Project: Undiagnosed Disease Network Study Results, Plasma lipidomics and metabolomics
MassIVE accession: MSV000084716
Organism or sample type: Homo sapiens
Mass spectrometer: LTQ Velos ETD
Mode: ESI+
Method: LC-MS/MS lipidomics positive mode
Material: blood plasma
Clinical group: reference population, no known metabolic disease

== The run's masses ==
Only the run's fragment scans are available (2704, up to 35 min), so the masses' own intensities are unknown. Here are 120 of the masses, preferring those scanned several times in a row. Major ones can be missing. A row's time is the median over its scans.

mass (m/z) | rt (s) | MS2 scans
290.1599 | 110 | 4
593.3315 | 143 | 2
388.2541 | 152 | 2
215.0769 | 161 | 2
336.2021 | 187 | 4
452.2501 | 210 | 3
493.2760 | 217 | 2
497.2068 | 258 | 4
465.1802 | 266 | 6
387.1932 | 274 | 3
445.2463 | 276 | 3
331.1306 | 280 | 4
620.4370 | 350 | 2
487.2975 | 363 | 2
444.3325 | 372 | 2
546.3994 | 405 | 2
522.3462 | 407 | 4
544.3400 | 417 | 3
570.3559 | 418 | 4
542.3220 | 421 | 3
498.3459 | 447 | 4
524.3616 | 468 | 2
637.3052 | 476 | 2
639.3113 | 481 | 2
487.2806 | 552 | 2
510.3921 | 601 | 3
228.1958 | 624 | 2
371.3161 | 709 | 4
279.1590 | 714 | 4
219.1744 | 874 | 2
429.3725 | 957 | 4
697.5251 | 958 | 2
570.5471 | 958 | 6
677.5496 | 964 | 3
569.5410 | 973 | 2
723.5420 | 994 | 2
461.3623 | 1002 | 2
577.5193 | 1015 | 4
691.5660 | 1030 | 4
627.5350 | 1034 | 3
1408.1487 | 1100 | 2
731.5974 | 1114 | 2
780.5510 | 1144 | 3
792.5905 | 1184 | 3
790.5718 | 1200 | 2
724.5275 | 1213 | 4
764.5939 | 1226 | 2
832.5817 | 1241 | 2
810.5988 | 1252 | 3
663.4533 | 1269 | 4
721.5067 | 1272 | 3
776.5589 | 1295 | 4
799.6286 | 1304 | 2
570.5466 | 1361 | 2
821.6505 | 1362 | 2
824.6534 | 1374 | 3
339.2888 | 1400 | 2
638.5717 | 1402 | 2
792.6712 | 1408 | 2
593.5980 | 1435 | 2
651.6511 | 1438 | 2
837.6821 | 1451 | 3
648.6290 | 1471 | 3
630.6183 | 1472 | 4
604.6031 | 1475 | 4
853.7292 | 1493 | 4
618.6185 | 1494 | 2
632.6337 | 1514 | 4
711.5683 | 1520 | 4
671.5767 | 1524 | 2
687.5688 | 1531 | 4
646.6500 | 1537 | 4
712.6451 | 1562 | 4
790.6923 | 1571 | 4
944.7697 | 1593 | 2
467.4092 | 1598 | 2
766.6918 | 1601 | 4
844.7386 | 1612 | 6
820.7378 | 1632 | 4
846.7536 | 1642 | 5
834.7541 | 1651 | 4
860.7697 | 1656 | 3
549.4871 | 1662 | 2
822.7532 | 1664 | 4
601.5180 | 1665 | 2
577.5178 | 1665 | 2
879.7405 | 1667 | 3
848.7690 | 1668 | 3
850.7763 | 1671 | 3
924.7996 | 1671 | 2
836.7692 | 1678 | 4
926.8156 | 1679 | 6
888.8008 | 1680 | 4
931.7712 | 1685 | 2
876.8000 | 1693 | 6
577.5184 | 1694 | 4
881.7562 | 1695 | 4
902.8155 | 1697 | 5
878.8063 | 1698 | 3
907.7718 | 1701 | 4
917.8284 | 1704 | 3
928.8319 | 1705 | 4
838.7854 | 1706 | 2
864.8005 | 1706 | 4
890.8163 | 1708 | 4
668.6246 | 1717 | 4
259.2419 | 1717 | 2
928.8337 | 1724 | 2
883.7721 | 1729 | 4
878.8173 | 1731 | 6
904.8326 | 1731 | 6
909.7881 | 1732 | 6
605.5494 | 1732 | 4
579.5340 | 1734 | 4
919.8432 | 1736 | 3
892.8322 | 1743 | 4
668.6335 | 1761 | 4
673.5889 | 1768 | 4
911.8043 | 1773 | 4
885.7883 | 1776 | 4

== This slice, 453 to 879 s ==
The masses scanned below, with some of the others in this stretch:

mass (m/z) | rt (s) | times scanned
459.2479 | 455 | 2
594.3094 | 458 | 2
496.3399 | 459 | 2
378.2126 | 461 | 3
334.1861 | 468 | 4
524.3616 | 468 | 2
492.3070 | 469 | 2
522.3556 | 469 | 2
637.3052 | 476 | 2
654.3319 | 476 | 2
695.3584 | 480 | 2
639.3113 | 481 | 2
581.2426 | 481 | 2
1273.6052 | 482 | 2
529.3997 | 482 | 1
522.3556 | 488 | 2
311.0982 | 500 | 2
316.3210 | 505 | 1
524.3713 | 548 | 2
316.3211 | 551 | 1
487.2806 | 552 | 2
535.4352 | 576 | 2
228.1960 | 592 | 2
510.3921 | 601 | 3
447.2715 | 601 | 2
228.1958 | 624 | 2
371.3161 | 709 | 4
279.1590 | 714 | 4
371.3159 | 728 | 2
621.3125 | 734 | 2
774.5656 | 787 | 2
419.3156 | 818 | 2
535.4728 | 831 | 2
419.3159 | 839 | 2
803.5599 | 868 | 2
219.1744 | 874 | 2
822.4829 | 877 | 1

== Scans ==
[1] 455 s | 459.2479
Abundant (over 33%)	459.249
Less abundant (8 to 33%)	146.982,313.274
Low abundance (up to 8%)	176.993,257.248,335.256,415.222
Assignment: Tentatively C=COP(=O)(O)OCC(O)COC(=O)CCCCCCCCCCCCCCC or a related isomer (C21H41O7P, [M+Na]+). (p = 0.51). Class: Glycerophospholipids.
Peaks:
  146.982 C2H5NaO4P+
  313.274 C19H37O3+
  415.222 C19H37NaO6P+
  459.249 C21H41NaO7P+ precursor
Ranked candidates for C21H41O7P [M+Na]+:
  C=COP(=O)(O)OCC(O)COC(=O)CCCCCCCCCCCCCCC 0.25
  CCCCCCCCCCCCCCCC(=O)OCC(O)COP1(=O)OCCO1 (in silico) 0.10
  none of these 0.65

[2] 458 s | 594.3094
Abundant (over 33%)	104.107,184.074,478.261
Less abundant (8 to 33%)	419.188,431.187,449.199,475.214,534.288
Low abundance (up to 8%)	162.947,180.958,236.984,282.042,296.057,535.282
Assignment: Neutral losses: C2H4O2 to 534.288. Fragments with one fitting formula: 104.107 C5H14NO+. Commonly read as 104.107 (choline), though other structures fit.

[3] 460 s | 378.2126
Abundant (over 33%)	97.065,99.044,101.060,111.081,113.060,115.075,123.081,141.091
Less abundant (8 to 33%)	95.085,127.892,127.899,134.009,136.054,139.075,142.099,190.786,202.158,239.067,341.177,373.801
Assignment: Ion formula probably C17H32NO8+. The call may need more than this one scan. (p = 0.62).
Peaks:
  97.065 C6H9O+
  99.044 C5H7O2+
  101.060 C5H9O2+
  111.081 C7H11O+
  113.060 C6H9O2+
  115.075 C6H11O2+
  123.081 C8H11O+
  139.075 C8H11O2+
  141.091 C8H13O2+
  202.158 C14H20N+

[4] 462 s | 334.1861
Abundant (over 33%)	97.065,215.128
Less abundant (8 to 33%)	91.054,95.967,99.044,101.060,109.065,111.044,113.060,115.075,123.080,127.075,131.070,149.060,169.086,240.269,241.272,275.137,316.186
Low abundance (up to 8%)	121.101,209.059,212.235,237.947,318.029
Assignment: Ion formula probably C15H28NO7+. This scan alone may not settle the call. (p = 0.69).
Peaks:
  91.054 C7H7+
  97.065 C6H9O+
  99.044 C5H7O2+
  101.060 C5H9O2+
  109.065 C7H9O+
  111.044 C6H7O2+
  113.060 C6H9O2+
  115.075 C6H11O2+
  121.101 C9H13+
  123.080 C8H11O+
  127.075 C7H11O2+
  131.070 C6H11O3+
  149.060 C9H9O2+
  169.086 C9H13O3+
  215.128 C11H19O4+

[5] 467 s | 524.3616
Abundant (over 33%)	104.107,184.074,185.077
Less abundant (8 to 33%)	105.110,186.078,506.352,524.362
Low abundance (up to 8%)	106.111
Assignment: Ion formula probably C26H53NO7P+. The selected precursor is its M+2 isotope peak. (p = 0.76)

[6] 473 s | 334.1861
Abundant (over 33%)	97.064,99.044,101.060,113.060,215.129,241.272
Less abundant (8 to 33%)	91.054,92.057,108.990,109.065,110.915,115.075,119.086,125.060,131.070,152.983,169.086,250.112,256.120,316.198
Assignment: C15H28NO7+; most likely C15H24O7 as [M+NH4]+. No structure assigned. This scan alone may not settle the call. (p = 0.71).
Peaks:
  91.054 C7H7+
  97.064 C6H9O+
  99.044 C5H7O2+
  101.060 C5H9O2+
  109.065 C7H9O+
  113.060 C6H9O2+
  115.075 C6H11O2+
  119.086 C9H11+
  125.060 C7H9O2+
  131.070 C6H11O3+
  169.086 C9H13O3+
  215.129 C11H19O4+

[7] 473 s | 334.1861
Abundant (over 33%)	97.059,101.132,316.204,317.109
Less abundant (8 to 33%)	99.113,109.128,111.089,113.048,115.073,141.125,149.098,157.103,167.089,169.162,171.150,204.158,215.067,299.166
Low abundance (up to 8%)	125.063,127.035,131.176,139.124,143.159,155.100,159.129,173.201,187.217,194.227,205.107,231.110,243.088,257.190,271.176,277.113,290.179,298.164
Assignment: The ion is C15H28NO7+. This scan alone may not settle the call. Much of the strong signal is not assigned to this ion.

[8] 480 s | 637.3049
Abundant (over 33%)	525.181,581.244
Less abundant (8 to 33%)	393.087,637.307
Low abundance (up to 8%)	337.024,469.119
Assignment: Ion formula probably C33H51O8P2+. This ion alone may not settle the call. (p = 0.68).
Peaks:
  337.024 C11H15O8P2+
  393.087 C15H23O8P2+
  469.119 C21H27O8P2+
  525.181 C25H35O8P2+
  581.244 C29H43O8P2+
  637.307 C33H51O8P2+ precursor

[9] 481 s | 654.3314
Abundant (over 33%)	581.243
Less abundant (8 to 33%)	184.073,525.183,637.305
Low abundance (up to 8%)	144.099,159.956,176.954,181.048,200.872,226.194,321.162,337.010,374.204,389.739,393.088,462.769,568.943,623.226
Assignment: Ion formula probably C33H54NO8P2+. (p = 0.58).
Peaks:
  184.073 C5H15NO4P+
  321.162 C18H26O3P+
  581.243 C29H43O8P2+
  637.305 C33H51O8P2+
Ranked candidates for C33H50O8P2 [M+NH4]+:
  CC(C)(C)c1ccc(OP2(=O)OCC3(CO2)COP(=O)(Oc2ccc(C(C)(C)C)cc2C(C)(C)C)OC3)c(C(C)(C)C)c1 0.33
  none of these 0.67

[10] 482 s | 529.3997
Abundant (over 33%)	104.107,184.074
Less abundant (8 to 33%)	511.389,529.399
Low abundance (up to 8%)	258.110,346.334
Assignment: Neutral losses: H2O to 511.389. Candidate ion formulas, none certain: C32H53N2O4+, score 0.82; C25H58N2O7P+, score 0.15. The first would be C32H52N2O4 as [M+H]+. If C32H53N2O4+: fragment formulas: 511.389 C32H51N2O3+, 104.107 C5H14NO+.

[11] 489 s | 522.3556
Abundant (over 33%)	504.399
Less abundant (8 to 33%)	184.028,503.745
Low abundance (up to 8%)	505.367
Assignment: The ion is C26H53NO7P+. This scan alone may not settle the call. Much of the strong signal is not assigned to this ion.

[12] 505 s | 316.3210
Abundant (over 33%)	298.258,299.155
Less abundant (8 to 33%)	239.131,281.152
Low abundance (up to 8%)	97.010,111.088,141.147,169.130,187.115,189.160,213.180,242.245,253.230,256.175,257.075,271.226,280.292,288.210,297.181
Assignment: Ion formula probably C19H42NO2+.

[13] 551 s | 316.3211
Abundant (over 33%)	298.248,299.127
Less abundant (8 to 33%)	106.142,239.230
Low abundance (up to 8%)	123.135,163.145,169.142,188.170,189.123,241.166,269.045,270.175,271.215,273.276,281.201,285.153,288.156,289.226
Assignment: Ion formula probably C19H42NO2+.

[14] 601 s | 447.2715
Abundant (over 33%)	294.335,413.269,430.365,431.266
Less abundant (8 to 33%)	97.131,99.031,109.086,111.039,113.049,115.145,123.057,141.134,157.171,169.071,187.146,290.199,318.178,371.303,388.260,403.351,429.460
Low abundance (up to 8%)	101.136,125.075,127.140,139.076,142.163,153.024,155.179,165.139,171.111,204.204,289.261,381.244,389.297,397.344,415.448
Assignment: Fragments with one fitting formula: 165.139 C10H17N2+, 155.179 C11H23+, 139.076 C8H11O2+.

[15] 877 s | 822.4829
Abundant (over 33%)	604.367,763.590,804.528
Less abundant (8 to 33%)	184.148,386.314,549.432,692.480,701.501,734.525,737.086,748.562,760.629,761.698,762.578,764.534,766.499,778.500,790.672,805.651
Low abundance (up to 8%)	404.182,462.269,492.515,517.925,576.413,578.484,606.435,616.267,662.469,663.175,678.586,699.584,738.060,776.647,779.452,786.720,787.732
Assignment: Ion formula probably C48H69KN3O6+. This ion alone may not settle the call. Much of the strong signal is not assigned to this ion.

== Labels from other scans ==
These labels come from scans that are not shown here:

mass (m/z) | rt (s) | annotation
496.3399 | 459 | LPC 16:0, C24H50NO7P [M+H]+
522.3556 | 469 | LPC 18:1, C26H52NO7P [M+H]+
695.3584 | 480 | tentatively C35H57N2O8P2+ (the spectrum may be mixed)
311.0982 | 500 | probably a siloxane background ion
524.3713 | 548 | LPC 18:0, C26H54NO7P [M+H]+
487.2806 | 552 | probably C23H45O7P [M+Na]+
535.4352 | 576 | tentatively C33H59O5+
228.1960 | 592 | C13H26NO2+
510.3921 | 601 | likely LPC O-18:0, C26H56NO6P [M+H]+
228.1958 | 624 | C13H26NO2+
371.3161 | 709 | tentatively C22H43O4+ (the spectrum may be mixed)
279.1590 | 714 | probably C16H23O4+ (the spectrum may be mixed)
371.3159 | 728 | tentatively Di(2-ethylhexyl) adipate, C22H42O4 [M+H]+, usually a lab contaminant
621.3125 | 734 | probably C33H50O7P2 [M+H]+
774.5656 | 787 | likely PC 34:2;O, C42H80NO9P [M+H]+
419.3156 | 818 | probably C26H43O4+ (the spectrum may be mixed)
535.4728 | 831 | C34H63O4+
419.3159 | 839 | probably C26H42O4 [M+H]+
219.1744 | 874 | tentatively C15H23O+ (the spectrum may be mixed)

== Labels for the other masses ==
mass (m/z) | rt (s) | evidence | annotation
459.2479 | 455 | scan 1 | tentatively C=COP(=O)(O)OCC(O)COC(=O)CCCCCCCCCCCCCCC or an isomer, C21H41O7P [M+Na]+
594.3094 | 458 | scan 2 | unknown
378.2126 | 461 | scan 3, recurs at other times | tentatively C17H32NO8+ (perhaps background, or a peak's tail)
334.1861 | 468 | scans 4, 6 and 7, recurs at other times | probably C15H24O7 [M+NH4]+ (perhaps background, or a peak's tail)
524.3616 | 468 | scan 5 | perhaps an isotope peak of C26H53NO7P+
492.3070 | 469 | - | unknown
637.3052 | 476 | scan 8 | tentatively C33H51O8P2+
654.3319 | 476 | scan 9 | tentatively C33H54NO8P2+
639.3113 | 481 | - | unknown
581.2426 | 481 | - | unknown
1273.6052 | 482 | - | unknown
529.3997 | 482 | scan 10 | unknown
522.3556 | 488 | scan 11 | probably C26H53NO7P+ (the spectrum may be mixed)
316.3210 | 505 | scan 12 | tentatively C19H42NO2+
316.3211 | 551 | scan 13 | tentatively C19H42NO2+
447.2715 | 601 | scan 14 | unknown
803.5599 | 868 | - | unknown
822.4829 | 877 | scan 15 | tentatively C48H69KN3O6+ (the spectrum may be mixed)